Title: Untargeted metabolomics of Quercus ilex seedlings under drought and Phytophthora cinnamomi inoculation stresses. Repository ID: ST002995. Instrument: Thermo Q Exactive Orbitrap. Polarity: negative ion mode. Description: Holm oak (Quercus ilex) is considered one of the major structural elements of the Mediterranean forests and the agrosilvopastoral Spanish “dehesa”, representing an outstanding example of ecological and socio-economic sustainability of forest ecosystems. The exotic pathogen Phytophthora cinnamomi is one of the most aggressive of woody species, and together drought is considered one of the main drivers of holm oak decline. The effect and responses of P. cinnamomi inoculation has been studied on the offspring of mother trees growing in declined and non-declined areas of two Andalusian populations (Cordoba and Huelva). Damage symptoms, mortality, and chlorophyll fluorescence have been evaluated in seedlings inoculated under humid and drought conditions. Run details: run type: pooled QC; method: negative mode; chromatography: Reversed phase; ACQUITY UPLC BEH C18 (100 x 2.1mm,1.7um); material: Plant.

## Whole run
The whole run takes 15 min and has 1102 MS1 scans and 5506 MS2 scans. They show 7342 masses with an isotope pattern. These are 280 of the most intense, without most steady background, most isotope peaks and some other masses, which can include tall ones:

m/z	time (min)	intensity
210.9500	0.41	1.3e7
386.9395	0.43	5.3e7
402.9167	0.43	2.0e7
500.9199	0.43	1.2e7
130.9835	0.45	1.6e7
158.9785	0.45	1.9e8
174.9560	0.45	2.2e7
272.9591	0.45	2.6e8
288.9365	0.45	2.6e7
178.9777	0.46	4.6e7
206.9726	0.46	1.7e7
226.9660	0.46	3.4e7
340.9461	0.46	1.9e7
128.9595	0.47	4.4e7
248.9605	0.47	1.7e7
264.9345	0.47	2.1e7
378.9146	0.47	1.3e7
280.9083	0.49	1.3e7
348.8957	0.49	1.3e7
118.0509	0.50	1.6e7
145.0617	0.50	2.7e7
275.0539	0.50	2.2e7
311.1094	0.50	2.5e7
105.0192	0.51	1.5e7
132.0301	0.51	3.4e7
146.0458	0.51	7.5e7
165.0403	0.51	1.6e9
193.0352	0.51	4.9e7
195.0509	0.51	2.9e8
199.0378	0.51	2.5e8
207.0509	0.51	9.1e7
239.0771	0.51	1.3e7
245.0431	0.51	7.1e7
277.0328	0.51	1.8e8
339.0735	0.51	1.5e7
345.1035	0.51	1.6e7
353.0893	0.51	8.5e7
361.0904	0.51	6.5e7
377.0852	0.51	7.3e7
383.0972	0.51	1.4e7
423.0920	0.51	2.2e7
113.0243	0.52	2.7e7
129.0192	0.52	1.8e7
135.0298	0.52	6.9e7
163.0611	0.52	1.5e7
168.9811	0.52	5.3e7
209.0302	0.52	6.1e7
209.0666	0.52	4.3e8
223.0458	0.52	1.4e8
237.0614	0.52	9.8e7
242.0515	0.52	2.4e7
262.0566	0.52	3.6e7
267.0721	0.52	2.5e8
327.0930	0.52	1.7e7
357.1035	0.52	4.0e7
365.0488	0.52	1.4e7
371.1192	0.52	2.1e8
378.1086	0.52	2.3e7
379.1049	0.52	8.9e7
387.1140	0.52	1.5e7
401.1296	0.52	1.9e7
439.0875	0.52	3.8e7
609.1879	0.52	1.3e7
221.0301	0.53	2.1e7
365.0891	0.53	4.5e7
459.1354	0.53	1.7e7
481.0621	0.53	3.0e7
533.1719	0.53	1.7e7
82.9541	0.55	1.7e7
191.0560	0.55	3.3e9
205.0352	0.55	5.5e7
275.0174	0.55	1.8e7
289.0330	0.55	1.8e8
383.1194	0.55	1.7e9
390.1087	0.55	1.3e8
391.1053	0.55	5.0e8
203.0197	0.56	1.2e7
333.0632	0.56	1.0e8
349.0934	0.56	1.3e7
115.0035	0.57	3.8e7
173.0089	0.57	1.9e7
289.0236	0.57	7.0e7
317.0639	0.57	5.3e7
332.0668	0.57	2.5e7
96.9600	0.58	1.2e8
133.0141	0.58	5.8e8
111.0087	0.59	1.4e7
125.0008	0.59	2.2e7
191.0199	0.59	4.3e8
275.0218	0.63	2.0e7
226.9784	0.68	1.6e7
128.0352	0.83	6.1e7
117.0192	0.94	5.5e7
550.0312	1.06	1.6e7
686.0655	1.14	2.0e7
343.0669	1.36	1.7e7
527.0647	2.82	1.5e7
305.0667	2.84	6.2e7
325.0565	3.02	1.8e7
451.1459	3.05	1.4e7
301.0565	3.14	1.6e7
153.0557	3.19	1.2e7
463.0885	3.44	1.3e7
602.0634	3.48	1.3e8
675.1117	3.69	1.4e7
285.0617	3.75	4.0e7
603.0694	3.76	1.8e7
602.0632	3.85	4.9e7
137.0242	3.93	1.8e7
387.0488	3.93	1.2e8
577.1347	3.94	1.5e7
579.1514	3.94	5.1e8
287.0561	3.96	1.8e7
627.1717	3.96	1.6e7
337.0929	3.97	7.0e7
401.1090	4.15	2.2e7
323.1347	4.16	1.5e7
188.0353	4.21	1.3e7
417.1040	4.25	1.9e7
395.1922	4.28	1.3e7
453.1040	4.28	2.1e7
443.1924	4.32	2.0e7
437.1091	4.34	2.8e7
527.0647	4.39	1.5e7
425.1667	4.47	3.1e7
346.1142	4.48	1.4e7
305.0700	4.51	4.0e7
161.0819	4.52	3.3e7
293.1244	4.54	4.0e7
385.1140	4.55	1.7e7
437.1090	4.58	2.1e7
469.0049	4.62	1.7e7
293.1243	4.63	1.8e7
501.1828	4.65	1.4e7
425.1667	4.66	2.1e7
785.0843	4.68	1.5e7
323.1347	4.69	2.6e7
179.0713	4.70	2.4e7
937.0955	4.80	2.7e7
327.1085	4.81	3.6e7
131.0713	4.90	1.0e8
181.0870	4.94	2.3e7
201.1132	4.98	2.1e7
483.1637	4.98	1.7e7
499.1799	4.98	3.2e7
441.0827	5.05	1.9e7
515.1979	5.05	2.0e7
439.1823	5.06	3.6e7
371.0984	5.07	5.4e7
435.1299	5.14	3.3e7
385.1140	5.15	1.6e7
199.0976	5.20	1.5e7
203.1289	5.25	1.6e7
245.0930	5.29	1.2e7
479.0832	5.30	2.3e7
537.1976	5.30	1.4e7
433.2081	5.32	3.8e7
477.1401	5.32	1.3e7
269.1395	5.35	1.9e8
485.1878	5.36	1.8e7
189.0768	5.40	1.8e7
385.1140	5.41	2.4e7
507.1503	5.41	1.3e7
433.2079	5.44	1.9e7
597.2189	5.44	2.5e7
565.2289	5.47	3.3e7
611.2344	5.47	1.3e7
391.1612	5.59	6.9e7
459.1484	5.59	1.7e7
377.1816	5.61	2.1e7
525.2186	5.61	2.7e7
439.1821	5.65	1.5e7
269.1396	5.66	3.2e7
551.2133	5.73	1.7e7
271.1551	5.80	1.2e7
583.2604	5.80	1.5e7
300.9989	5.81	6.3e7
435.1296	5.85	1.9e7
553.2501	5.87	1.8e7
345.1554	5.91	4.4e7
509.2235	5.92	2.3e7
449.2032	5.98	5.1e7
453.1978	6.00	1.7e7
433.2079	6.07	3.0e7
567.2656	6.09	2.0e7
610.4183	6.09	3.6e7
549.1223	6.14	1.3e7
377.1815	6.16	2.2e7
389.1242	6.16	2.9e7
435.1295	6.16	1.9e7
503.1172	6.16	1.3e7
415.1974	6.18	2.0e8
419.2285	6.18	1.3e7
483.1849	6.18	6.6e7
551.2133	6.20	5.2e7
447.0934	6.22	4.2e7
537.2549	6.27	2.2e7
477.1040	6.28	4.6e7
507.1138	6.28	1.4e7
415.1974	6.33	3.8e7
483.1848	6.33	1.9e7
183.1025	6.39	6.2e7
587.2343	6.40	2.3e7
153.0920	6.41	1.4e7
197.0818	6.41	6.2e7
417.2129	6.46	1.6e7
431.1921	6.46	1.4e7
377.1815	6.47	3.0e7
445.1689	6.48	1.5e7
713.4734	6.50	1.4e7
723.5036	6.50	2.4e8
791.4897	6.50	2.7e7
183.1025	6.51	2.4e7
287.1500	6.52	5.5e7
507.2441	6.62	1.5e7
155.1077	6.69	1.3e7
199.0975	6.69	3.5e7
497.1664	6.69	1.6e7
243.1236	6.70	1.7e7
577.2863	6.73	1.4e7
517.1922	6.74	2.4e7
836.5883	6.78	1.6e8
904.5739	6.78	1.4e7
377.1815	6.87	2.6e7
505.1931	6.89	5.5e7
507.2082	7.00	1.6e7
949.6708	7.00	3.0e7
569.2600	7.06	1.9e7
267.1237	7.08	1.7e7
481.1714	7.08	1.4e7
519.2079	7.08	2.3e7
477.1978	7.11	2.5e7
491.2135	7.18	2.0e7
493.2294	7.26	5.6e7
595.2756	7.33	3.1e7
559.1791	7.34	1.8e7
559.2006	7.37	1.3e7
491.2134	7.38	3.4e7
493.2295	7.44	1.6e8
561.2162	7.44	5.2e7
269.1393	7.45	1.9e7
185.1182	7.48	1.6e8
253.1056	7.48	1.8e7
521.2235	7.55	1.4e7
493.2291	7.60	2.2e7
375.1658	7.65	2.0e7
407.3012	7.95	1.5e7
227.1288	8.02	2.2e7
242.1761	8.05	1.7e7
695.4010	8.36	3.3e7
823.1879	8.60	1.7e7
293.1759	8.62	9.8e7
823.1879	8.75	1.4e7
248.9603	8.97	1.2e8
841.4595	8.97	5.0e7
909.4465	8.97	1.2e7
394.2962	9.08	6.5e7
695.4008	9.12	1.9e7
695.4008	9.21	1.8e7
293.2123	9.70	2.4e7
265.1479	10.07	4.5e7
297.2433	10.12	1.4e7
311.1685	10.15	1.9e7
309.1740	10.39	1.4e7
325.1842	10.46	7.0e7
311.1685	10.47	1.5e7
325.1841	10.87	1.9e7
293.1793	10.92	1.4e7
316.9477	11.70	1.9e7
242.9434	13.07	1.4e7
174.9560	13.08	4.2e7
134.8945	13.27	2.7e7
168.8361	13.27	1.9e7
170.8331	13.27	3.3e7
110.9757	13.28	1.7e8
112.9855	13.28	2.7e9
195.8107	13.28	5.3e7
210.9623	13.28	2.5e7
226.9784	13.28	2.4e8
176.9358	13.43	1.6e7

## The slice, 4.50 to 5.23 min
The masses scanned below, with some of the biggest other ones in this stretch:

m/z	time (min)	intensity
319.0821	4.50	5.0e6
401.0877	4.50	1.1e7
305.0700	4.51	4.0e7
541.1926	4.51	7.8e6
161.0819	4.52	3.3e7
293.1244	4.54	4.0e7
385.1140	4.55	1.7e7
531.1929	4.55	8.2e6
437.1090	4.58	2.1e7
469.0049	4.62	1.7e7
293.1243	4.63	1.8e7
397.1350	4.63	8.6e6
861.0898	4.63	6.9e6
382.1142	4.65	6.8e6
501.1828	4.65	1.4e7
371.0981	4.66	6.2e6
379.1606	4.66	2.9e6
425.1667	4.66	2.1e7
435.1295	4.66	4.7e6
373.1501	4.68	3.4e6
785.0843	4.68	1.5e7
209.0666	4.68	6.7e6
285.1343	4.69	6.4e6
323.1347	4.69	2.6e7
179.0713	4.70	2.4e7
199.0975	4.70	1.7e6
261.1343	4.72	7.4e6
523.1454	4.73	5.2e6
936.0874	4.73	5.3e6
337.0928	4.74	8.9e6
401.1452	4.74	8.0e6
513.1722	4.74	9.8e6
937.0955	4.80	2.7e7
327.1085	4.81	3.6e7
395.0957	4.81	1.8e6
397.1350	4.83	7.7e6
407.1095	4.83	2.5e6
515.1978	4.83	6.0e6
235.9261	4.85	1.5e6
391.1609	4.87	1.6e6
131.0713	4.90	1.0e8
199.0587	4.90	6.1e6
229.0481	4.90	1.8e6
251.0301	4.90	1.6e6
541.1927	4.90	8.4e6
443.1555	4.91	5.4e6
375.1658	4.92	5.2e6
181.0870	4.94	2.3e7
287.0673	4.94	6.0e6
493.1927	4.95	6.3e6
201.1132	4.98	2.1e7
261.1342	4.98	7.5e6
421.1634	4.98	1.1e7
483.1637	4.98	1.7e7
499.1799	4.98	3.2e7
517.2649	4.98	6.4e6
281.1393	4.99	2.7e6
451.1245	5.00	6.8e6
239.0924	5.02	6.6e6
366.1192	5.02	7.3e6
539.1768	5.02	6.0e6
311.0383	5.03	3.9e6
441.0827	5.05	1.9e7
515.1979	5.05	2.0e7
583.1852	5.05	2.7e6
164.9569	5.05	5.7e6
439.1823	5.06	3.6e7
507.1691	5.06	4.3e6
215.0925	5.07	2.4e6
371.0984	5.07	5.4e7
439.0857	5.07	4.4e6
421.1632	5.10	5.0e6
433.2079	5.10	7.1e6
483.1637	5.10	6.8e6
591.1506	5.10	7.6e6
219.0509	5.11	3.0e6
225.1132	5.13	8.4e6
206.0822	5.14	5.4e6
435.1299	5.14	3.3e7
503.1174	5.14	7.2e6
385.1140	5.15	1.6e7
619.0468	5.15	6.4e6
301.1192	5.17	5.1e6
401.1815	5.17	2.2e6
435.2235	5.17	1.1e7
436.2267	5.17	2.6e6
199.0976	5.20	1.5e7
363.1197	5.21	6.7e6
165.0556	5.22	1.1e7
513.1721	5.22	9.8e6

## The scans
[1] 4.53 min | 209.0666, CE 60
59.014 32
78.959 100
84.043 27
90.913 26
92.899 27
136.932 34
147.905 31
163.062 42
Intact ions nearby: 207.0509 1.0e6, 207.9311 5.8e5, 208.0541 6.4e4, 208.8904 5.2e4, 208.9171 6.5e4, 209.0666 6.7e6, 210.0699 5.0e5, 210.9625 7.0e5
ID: Composition C7H13O7-; not identified further. Some main peaks are unassigned, so the spectrum may be mixed.

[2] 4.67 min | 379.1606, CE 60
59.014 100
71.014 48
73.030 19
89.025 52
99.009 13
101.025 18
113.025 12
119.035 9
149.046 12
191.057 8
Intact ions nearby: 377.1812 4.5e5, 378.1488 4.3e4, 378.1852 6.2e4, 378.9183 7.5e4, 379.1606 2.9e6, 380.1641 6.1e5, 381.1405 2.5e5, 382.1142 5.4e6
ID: Tentatively 3-Methyl-3-butenyl apiosyl-(1->6)-glucoside, C=C(C)CCOC1OC(COC2OCC(O)(CO)C2O)C(O)C(O)C1O or a related isomer (C16H28O10, [M-H]-).
Fragment ions: 191.057 = C7H11O6- loss of C9H16O4; 149.046 = C5H9O5-; 119.035 = C4H7O4-; 113.025 = C5H5O3-; 101.025 = C4H5O3-; 99.009 = C4H3O3-; 89.025 = C3H5O3-; 73.030 = C3H5O2-; 71.014 = C3H3O2-; 59.014 = C2H3O2-

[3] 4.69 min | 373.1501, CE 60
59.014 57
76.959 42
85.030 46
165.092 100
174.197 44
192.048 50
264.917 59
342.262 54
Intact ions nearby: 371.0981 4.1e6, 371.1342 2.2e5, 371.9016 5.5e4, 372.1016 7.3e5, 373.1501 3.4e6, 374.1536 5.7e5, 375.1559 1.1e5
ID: Likely formula C16H24O7 ([M+HCOO]-, ion C17H25O9-).

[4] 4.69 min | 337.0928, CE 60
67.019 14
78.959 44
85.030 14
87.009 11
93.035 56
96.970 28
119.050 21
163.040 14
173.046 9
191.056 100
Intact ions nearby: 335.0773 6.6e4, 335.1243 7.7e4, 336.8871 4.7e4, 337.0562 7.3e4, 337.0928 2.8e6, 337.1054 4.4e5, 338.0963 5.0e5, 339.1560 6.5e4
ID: Tentatively O=C(C=Cc1ccc(O)cc1)OC1CC(O)(C(=O)O)CC(O)C1O (C16H18O8, [M-H]-).
Possible structures for C16H18O8 [M-H]- (probability): O=C(C=Cc1ccc(O)cc1)OC1CC(O)(C(=O)O)CC(O)C1O (57%); O=C(C=Cc1ccc(O)cc1)OC1(C(=O)O)CC(O)C(O)C(O)C1 (8%); 4-P-Coumaroylquinic acid, O=C(C=Cc1ccc(O)cc1)OC1C(O)CC(O)(C(=O)O)CC1O (3%); not listed (32%)
Fragment ions: 191.056 = C7H11O6- loss of C9H6O2; 173.046 = C7H9O5- loss of C9H8O3; 163.040 = C9H7O3- loss of C7H10O5; 119.050 = C8H7O-; 93.035 = C6H5O-; 87.009 = C3H3O3-; 85.030 = C4H5O2-; 67.019 = C4H3O-

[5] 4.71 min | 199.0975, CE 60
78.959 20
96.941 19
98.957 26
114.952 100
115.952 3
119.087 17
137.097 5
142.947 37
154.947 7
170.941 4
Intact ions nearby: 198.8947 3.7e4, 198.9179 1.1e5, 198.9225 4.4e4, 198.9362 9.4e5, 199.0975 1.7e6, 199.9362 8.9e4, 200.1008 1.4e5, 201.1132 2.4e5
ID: Tentative composition C10H15O4-. Some main peaks are unassigned, so the spectrum may be mixed.

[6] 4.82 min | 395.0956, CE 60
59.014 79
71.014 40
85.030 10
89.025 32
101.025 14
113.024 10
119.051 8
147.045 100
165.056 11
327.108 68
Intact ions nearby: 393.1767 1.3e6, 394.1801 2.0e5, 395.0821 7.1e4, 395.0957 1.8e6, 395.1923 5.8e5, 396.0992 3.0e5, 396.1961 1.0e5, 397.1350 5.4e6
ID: Likely formula C15H20O8 ([M-H+HCOONa]-, ion C16H20NaO10-). Another ion of the same compound would help confirm this.
Fragment ions: 327.108 = C15H19O8- loss of CHNaO2; 165.056 = C9H9O3-; 147.045 = C9H7O2-; 119.051 = C8H7O-; 113.024 = C5H5O3-; 101.025 = C4H5O3-; 89.025 = C3H5O3-; 85.030 = C4H5O2-; 71.014 = C3H3O2-; 59.014 = C2H3O2-

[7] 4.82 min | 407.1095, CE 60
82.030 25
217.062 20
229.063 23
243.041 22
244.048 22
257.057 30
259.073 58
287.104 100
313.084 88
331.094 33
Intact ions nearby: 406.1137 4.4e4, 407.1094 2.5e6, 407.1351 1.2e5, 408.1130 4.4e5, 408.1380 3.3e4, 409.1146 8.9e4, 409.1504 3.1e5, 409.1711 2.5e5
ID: Likely formula C18H20N2O9 ([M-H]-, ion C18H19N2O9-).
Fragment ions: 331.094 = C16H15N2O6- loss of C2H4O3; 313.084 = C16H13N2O5- loss of C2H6O4; 287.104 = C15H15N2O4- loss of C3H4O5; 259.073 = C13H11N2O4- loss of C5H8O5; 257.057 = C13H9N2O4- loss of C5H10O5; 244.048 = C12H8N2O4-•; 243.041 = C12H7N2O4- loss of C6H12O5; 229.063 = C12H9N2O3- loss of C6H10O6; 217.062 = C11H9N2O3- loss of C7H10O6; 82.030 = C4H4NO-

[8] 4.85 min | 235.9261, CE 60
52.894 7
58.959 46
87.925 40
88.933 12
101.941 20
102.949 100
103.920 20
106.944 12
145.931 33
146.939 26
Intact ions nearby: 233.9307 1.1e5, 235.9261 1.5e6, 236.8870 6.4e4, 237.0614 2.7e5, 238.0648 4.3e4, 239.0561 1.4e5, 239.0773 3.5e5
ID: Likely inorganic or metal-containing ion.

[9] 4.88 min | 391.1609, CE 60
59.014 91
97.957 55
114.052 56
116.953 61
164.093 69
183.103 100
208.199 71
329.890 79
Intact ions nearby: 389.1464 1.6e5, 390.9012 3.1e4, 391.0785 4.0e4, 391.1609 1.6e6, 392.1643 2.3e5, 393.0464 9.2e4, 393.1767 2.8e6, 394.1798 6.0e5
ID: Tentative composition C17H27O10-. Some main peaks are unassigned, so the spectrum may be mixed.

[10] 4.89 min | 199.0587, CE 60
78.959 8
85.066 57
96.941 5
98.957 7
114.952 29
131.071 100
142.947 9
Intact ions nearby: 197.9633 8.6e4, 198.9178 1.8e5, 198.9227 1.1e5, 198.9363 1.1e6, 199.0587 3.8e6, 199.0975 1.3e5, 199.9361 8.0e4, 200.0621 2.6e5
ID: Tentatively 2-Hydroxy-4-methylpentanoic acid, CC(C)CC(O)C(=O)O (C6H12O3, [M-H+HCOONa]-). Another ion of the same compound would help confirm this.
Fragment ions: 131.071 = C6H11O3- loss of CHNaO2; 85.066 = C5H9O- loss of C2H3NaO4

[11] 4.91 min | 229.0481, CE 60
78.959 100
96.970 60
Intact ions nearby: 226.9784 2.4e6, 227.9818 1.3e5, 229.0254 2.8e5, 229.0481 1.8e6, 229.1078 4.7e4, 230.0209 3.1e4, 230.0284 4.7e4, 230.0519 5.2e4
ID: Tentative composition C6H14O7P-.
Fragment ions: 96.970 = H2O4P- loss of C6H12O3; 78.959 = O3P- loss of C6H14O4

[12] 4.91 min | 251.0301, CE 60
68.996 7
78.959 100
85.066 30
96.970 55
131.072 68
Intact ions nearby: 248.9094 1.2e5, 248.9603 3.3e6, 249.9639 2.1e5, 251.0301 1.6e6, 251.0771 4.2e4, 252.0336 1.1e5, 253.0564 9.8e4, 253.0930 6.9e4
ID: No formula scored well. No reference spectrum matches.

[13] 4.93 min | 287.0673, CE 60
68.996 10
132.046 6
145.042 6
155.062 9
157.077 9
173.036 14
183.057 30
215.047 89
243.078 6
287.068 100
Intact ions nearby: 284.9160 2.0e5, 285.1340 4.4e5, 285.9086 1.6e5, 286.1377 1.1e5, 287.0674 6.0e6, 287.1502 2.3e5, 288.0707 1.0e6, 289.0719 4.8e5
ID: Tentative composition C14H11N2O5-.
Fragment ions: 287.068 = C14H11N2O5- (precursor); 243.078 = C13H11N2O3- loss of CO2; 215.047 = C11H7N2O3- loss of C3H4O2; 183.057 = C11H7N2O- loss of C3H4O4; 173.036 = C9H5N2O2- loss of C5H6O3; 157.077 = C10H9N2- loss of C4H2O5; 155.062 = C10H7N2- loss of C4H4O5; 145.042 = C8H5N2O- loss of C6H6O4; 132.046 = C8H6NO- loss of C6H5NO4

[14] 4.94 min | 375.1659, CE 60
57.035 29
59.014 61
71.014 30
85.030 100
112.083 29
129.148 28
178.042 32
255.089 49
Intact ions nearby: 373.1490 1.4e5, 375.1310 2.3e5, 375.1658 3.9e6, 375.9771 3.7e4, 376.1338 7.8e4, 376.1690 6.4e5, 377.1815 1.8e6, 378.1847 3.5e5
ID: Composition C17H27O9-; not identified further.
Fragment ions: 85.030 = C4H5O2-; 71.014 = C3H3O2-; 59.014 = C2H3O2-; 57.035 = C3H5O-

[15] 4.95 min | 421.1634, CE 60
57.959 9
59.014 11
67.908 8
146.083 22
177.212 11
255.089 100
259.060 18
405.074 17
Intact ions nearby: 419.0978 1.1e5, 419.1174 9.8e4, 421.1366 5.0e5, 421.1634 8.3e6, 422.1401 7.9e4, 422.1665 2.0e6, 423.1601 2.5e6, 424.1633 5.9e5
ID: Small ions: 146.083 C6H12NO3-, 59.014 C2H3O2-. No formula scored well. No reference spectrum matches.

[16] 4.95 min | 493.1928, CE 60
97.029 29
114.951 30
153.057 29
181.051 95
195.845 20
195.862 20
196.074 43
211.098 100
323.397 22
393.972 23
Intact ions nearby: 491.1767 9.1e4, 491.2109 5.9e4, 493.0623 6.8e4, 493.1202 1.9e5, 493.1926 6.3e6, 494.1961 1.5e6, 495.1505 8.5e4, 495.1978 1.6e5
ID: Likely formula C20H32O11 ([M+HCOO]-, ion C21H33O13-).
Possible structures for C20H32O11 [M+HCOO]- (probability): COc1cc(OC(CO)COC2OC(CO)C(O)C(O)C2O)c(OC)cc1CCCO (11%); COc1cc(CCCO)cc(OC)c1OC(CO)COC1OC(CO)C(O)C(O)C1O (in silico) (5%); not listed (84%)
Fragment ions: 211.098 = C11H15O4-; 196.074 = C10H12O4-•; 181.051 = C9H9O4-; 153.057 = C8H9O3-; 97.029 = C5H5O2-

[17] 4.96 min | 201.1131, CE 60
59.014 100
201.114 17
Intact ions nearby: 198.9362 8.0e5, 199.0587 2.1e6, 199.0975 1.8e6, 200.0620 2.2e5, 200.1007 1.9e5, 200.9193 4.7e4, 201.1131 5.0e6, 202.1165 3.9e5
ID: Likely formula C10H18O4 ([M-H]-, ion C10H17O4-).
Fragment ions: 201.114 = C10H17O4- (precursor); 59.014 = C2H3O2- loss of C8H14O2

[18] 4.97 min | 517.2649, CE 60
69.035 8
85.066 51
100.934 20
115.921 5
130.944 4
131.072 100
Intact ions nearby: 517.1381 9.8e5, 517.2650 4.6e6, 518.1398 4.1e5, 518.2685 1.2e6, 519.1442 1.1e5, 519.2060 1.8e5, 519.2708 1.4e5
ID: Ranked ion formulas (unconfirmed): C25H41O11-, score 0.89. The first would be C25H42O11 as [M-H]-. If C25H41O11-: peaks explained: 131.072 C6H11O3-, 85.066 C5H9O-, 69.035 C4H5O-. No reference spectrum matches.

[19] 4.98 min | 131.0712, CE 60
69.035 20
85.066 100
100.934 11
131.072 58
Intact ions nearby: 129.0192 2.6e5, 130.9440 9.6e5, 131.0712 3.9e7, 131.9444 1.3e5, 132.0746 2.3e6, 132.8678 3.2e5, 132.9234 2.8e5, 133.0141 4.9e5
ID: Appears at about the same time as scan 10, and the two masses fit one molecule, C6H12O3, as [M-H+HCOONa]- there and [M-H]- here. So this ion is probably C6H11O3-.
Fragment ions: 131.072 = C6H11O3- (precursor); 85.066 = C5H9O- loss of CH2O2; 69.035 = C4H5O- loss of C2H6O2

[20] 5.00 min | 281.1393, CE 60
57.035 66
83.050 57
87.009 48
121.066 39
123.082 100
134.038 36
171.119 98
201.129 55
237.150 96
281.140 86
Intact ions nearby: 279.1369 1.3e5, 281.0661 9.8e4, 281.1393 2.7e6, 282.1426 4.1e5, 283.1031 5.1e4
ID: Likely formula C15H22O5 ([M-H]-, ion C15H21O5-).
Possible structures for C15H22O5 [M-H]- (probability): CC(C=CC1(O)C2(C)COC1(C)CC(O)C2)=CC(=O)O (43%); CC(C=CC1CC2(CO2)CC(CC(=O)O)O1)=CCCO (9%); not listed (48%)
Fragment ions: 281.140 = C15H21O5- (precursor); 237.150 = C14H21O3- loss of CO2; 201.129 = C14H17O- loss of CH4O4; 171.119 = C13H15- loss of C2H6O5; 134.038 = C8H6O2-•; 123.082 = C8H11O- loss of C7H10O4; 121.066 = C8H9O- loss of C7H12O4; 87.009 = C3H3O3- loss of C12H18O2; 83.050 = C5H7O- loss of C10H14O4; 57.035 = C3H5O-

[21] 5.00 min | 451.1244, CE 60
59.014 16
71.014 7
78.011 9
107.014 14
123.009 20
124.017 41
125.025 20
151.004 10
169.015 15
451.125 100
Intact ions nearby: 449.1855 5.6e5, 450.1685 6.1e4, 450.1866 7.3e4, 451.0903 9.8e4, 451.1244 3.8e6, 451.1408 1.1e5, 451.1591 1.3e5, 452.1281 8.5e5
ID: Tentatively 6'-O-Galloylsalidroside, O=C(OCC1OC(OCCc2ccc(O)cc2)C(O)C(O)C1O)c1cc(O)c(O)c(O)c1 or a related isomer (C21H24O11, [M-H]-).
Fragment ions: 451.125 = C21H23O11- (precursor); 169.015 = C7H5O5-; 125.025 = C6H5O3-; 124.017 = C6H4O3-•; 71.014 = C3H3O2-; 59.014 = C2H3O2-

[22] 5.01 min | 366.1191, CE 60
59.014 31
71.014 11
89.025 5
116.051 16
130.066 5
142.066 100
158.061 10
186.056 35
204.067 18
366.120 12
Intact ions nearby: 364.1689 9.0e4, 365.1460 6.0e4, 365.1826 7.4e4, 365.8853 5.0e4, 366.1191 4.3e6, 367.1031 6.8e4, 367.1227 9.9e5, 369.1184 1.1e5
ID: Likely formula C17H21NO8 ([M-H]-, ion C17H20NO8-).
Possible structures for C17H21NO8 [M-H]- (probability): O=C(O)C(Cc1c[nH]c2ccccc12)OC1OC(CO)C(O)C(O)C1O (in silico) (22%); O=C(OC1OC(CO)C(O)C(O)C1O)C(O)Cc1cc2ccccc2[nH]1 (5%); not listed (73%)
Fragment ions: 366.120 = C17H20NO8- (precursor); 204.067 = C11H10NO3- loss of C6H10O5; 186.056 = C11H8NO2- loss of C6H12O6; 158.061 = C10H8NO-; 142.066 = C10H8N-; 130.066 = C9H8N-; 116.051 = C8H6N-; 89.025 = C3H5O3-; 71.014 = C3H3O2-; 59.014 = C2H3O2-

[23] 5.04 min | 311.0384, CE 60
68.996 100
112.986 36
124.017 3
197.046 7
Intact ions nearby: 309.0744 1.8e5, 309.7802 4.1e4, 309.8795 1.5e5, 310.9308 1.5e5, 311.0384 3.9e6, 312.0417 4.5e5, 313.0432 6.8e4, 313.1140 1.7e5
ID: [M+CF3COO]- of C9H10O5, probably Ethyl gallate, CCOC(=O)c1cc(O)c(O)c(O)c1. Another ion of the same compound would help confirm this.
Fragment ions: 112.986 = C2F3O2- loss of C9H10O5; 68.996 = CF3-

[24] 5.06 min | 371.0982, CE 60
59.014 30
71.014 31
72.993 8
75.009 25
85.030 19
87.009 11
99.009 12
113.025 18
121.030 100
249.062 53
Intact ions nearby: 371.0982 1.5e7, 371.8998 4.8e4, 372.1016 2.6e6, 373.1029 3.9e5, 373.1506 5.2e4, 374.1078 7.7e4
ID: Level 2: 6-(3-benzoyloxy-2-hydroxypropoxy)-3,4,5-trihydroxyoxane-2-carboxylic acid | C16H20O10 | [M-H]- | O=C(OCC(O)COC1OC(C(=O)O)C(O)C(O)C1O)c1ccccc1 A positional isomer or stereoisomer could give the same spectrum.
Fragment ions: 249.062 = C9H13O8- loss of C7H6O2; 121.030 = C7H5O2-; 113.025 = C5H5O3-; 99.009 = C4H3O3-; 87.009 = C3H3O3-; 85.030 = C4H5O2-; 75.009 = C2H3O3-; 72.993 = C2HO3-; 71.014 = C3H3O2-; 59.014 = C2H3O2-

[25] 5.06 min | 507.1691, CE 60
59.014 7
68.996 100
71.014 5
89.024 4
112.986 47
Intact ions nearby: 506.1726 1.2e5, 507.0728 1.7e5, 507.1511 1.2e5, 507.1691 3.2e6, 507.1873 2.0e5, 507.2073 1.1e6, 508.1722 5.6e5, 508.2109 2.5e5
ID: Tentative composition C19H32NaO14-. Another ion of the same compound would help confirm this.
Fragment ions: 112.986 = C2H2NaO4-; 71.014 = C3H3O2-; 68.996 = CH2NaO2-; 59.014 = C2H3O2-

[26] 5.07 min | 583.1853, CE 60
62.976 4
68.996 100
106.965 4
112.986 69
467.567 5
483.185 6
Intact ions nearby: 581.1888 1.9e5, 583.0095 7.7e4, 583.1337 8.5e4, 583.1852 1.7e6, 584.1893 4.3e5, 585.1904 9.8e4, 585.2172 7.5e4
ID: Tentative composition C21H36NaO17-. Another ion of the same compound would help confirm this.
Fragment ions: 112.986 = C2H2NaO4-; 68.996 = CH2NaO2-

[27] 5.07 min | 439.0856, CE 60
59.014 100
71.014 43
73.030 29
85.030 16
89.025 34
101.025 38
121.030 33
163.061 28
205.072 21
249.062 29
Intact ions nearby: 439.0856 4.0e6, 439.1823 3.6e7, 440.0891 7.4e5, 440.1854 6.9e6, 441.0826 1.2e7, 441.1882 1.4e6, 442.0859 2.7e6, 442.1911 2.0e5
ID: Comes out with scan 24, and the two masses fit one molecule, C16H20O10, as [M-H]- there and [M-H+HCOONa]- here. So this ion is probably C17H20NaO12-.
Fragment ions: 249.062 = C9H13O8- loss of C8H7NaO4; 205.072 = C8H13O6-; 163.061 = C6H11O5-; 121.030 = C7H5O2-; 101.025 = C4H5O3-; 89.025 = C3H5O3-; 85.030 = C4H5O2-; 73.030 = C3H5O2-; 71.014 = C3H3O2-; 59.014 = C2H3O2-

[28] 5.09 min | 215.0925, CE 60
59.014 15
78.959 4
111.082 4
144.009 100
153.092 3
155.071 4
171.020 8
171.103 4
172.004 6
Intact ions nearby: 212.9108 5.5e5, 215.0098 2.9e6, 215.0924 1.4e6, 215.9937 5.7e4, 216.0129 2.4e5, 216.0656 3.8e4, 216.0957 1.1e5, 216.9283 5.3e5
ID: Tentative composition C10H15O5-. This scan alone may not settle the call. The spectrum may be mixed.

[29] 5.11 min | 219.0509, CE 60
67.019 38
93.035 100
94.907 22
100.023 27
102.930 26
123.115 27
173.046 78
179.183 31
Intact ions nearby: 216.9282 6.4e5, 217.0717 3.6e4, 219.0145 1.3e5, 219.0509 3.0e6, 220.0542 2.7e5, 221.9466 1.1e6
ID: Composition C8H11O7-; not identified further. This scan alone may not settle the call.
Fragment ions: 173.046 = C7H9O5- loss of CH2O2; 93.035 = C6H5O- loss of C2H6O6; 67.019 = C4H3O- loss of C4H8O6

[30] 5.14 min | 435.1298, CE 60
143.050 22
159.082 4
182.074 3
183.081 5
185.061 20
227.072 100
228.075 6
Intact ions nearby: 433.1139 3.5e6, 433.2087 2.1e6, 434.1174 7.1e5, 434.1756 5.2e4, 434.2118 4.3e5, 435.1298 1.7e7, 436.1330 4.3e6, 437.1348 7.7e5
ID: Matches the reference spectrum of Piceid. Formula C20H22O8, ion [M+HCOO]-, structure OCC1OC(Oc2cc(O)cc(C=Cc3ccc(O)cc3)c2)C(O)C(O)C1O. Isomers are not excluded.
Fragment ions: 227.072 = C14H11O3-; 185.061 = C12H9O2-; 183.081 = C13H11O-; 159.082 = C11H11O-; 143.050 = C10H7O-

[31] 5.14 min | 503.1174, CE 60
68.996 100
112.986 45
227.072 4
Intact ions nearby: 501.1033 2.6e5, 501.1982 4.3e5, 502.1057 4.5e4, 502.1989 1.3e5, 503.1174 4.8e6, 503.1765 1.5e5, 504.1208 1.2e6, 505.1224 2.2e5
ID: Comes out with scan 30, and together they fit one molecule, C20H22O8, as [M+HCOO]- there and [M+HCOO+HCOONa]- here. That would make the ion C22H24NaO12-.
Fragment ions: 112.986 = C2H2NaO4-; 68.996 = CH2NaO2-

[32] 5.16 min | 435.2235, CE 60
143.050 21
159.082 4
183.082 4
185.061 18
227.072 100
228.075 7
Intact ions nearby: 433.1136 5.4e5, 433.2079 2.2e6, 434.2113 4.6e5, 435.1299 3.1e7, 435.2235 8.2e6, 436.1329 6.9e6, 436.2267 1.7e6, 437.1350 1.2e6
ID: Tentative composition C20H35O10-. The spectrum may be mixed.
Fragment ions: 227.072 = C14H11O3-; 185.061 = C12H9O2-; 183.082 = C13H11O-; 159.082 = C11H11O-; 143.050 = C10H7O-

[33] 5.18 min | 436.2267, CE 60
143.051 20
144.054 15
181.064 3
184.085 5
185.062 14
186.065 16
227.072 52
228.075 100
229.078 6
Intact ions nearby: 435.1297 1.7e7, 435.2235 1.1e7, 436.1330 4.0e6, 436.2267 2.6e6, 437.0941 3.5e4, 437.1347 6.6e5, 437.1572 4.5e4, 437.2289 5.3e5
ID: Composition C20H35O10-; not identified further. The selected precursor is its M+1 isotope peak. The spectrum may be mixed.

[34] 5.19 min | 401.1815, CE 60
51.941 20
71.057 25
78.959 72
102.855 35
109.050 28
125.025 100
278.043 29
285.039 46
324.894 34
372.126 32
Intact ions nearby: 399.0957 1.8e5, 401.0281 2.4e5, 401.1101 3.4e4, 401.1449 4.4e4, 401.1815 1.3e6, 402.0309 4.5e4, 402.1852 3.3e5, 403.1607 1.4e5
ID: Tentative composition C19H29O9-. This scan alone may not settle the call. Some main peaks are unassigned, so the spectrum may be mixed.

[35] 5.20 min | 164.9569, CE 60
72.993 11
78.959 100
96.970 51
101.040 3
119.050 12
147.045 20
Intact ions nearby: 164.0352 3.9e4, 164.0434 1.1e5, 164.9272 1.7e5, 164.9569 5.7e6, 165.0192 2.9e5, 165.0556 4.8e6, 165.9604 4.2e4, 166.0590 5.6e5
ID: Likely inorganic or metal-containing ion. This scan alone may not settle the call.

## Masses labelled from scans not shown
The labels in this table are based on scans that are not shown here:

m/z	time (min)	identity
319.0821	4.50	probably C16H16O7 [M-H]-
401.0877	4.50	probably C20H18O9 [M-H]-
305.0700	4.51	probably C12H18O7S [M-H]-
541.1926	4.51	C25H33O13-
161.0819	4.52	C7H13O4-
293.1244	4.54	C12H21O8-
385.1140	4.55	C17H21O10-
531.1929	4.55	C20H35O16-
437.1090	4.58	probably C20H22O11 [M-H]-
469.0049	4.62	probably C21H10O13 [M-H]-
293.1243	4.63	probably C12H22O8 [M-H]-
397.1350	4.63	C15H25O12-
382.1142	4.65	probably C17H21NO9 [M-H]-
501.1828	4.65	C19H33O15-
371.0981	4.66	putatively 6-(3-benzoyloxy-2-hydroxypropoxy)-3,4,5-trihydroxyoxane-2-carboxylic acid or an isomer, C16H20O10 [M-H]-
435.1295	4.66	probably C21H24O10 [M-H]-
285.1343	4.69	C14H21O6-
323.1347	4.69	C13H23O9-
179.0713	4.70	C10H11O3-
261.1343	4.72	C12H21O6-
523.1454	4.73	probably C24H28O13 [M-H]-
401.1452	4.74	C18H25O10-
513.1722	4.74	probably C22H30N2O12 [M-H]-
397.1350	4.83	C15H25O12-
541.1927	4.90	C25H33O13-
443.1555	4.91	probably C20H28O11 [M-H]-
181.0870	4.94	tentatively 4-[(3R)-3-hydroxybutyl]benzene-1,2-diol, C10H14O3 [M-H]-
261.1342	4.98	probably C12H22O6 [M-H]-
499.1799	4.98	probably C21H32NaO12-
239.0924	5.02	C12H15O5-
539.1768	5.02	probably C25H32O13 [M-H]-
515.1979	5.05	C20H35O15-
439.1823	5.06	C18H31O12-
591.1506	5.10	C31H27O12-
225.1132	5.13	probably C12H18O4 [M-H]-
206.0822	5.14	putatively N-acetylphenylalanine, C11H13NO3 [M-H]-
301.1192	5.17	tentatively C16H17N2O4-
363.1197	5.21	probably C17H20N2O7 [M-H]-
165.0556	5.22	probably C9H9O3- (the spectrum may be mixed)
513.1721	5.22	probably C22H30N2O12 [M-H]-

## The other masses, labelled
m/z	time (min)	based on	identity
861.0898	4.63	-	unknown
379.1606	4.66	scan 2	tentatively 3-Methyl-3-butenyl apiosyl-(1->6)-glucoside or an isomer, C16H28O10 [M-H]-
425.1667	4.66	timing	probably [M+HCOO]- of the molecule that gives 379.1606 (tentatively 3-Methyl-3-butenyl apiosyl-(1->6)-glucoside or an isomer)
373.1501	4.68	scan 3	probably C16H24O7 [M+HCOO]-
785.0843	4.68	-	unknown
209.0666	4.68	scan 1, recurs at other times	probably C7H13O7- (the spectrum may be mixed) (perhaps background, or a peak's tail)
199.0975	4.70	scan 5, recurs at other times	tentatively C10H15O4- (the spectrum may be mixed) (perhaps background, or a peak's tail)
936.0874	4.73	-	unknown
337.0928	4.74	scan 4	tentatively O=C(C=Cc1ccc(O)cc1)OC1CC(O)(C(=O)O)CC(O)C1O, C16H18O8 [M-H]-
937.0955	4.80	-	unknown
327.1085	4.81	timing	probably [M-H]- of the molecule that gives 395.0957 (C15H20O8)
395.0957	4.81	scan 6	probably C15H20O8 [M-H+HCOONa]-
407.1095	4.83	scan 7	probably C18H20N2O9 [M-H]-
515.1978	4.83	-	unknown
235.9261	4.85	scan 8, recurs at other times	probably an inorganic or metal-containing ion (perhaps background, or a peak's tail)
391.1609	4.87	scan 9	tentatively C17H27O10- (the spectrum may be mixed)
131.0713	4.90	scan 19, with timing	probably [M-H]- of the molecule that gives 199.0587 (tentatively 2-Hydroxy-4-methylpentanoic acid)
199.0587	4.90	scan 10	tentatively 2-Hydroxy-4-methylpentanoic acid, C6H12O3 [M-H+HCOONa]-
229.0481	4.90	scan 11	tentatively C6H14O7P-
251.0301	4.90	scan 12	unknown
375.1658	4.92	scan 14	C17H27O9-
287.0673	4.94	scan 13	tentatively C14H11N2O5-
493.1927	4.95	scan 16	probably C20H32O11 [M+HCOO]-
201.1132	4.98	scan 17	probably C10H18O4 [M-H]-
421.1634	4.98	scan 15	unknown
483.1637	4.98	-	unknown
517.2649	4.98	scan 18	unknown
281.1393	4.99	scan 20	probably C15H22O5 [M-H]-
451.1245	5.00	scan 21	tentatively 6'-O-Galloylsalidroside or an isomer, C21H24O11 [M-H]-
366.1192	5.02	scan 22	probably C17H21NO8 [M-H]-
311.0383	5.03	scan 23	likely Ethyl gallate, C9H10O5 [M+CF3COO]-
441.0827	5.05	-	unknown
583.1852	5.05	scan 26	tentatively C21H36NaO17-
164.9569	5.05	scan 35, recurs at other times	probably an inorganic or metal-containing ion (perhaps background, or a peak's tail)
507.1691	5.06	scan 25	tentatively C19H32NaO14-
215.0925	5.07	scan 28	tentatively C10H15O5- (the spectrum may be mixed)
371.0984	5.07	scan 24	putatively 6-(3-benzoyloxy-2-hydroxypropoxy)-3,4,5-trihydroxyoxane-2-carboxylic acid or an isomer, C16H20O10 [M-H]-
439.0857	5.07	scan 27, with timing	probably [M-H+HCOONa]- of the molecule that gives 371.0984 (C16H20O10)
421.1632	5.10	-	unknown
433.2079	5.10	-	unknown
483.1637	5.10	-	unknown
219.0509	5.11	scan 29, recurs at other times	probably C8H11O7- (perhaps background, or a peak's tail)
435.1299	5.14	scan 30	putatively Piceid or an isomer, C20H22O8 [M+HCOO]-
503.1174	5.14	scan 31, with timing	probably [M+HCOO+HCOONa]- of the molecule that gives 435.1299 (putatively Piceid or an isomer)
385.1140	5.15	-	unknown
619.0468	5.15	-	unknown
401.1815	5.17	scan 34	tentatively C19H29O9- (the spectrum may be mixed)
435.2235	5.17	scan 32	tentatively C20H35O10- (the spectrum may be mixed)
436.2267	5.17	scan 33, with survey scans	probably an isotope peak of 435.2235
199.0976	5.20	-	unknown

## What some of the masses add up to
- At 4.66 min, 2 masses probably come from one molecule, tentatively 3-Methyl-3-butenyl apiosyl-(1->6)-glucoside or an isomer (C16H28O10): 379.1606 [M-H]- and 425.1667 [M+HCOO]-.
- At 4.81 min, 2 masses probably come from one molecule, C15H20O8: 395.0957 [M-H+HCOONa]- and 327.1085 [M-H]-.
- At 4.90 min, 2 masses probably come from one molecule, tentatively 2-Hydroxy-4-methylpentanoic acid (C6H12O3): 199.0587 [M-H+HCOONa]- and 131.0713 [M-H]-.
- At 5.07 min, 2 masses probably come from one molecule, putatively 6-(3-benzoyloxy-2-hydroxypropoxy)-3,4,5-trihydroxyoxane-2-carboxylic acid or an isomer (C16H20O10): 371.0984 [M-H]- and 439.0857 [M-H+HCOONa]-.
- At 5.14 min, 2 masses probably come from one molecule, putatively Piceid or an isomer (C20H22O8): 435.1299 [M+HCOO]- and 503.1174 [M+HCOO+HCOONa]-.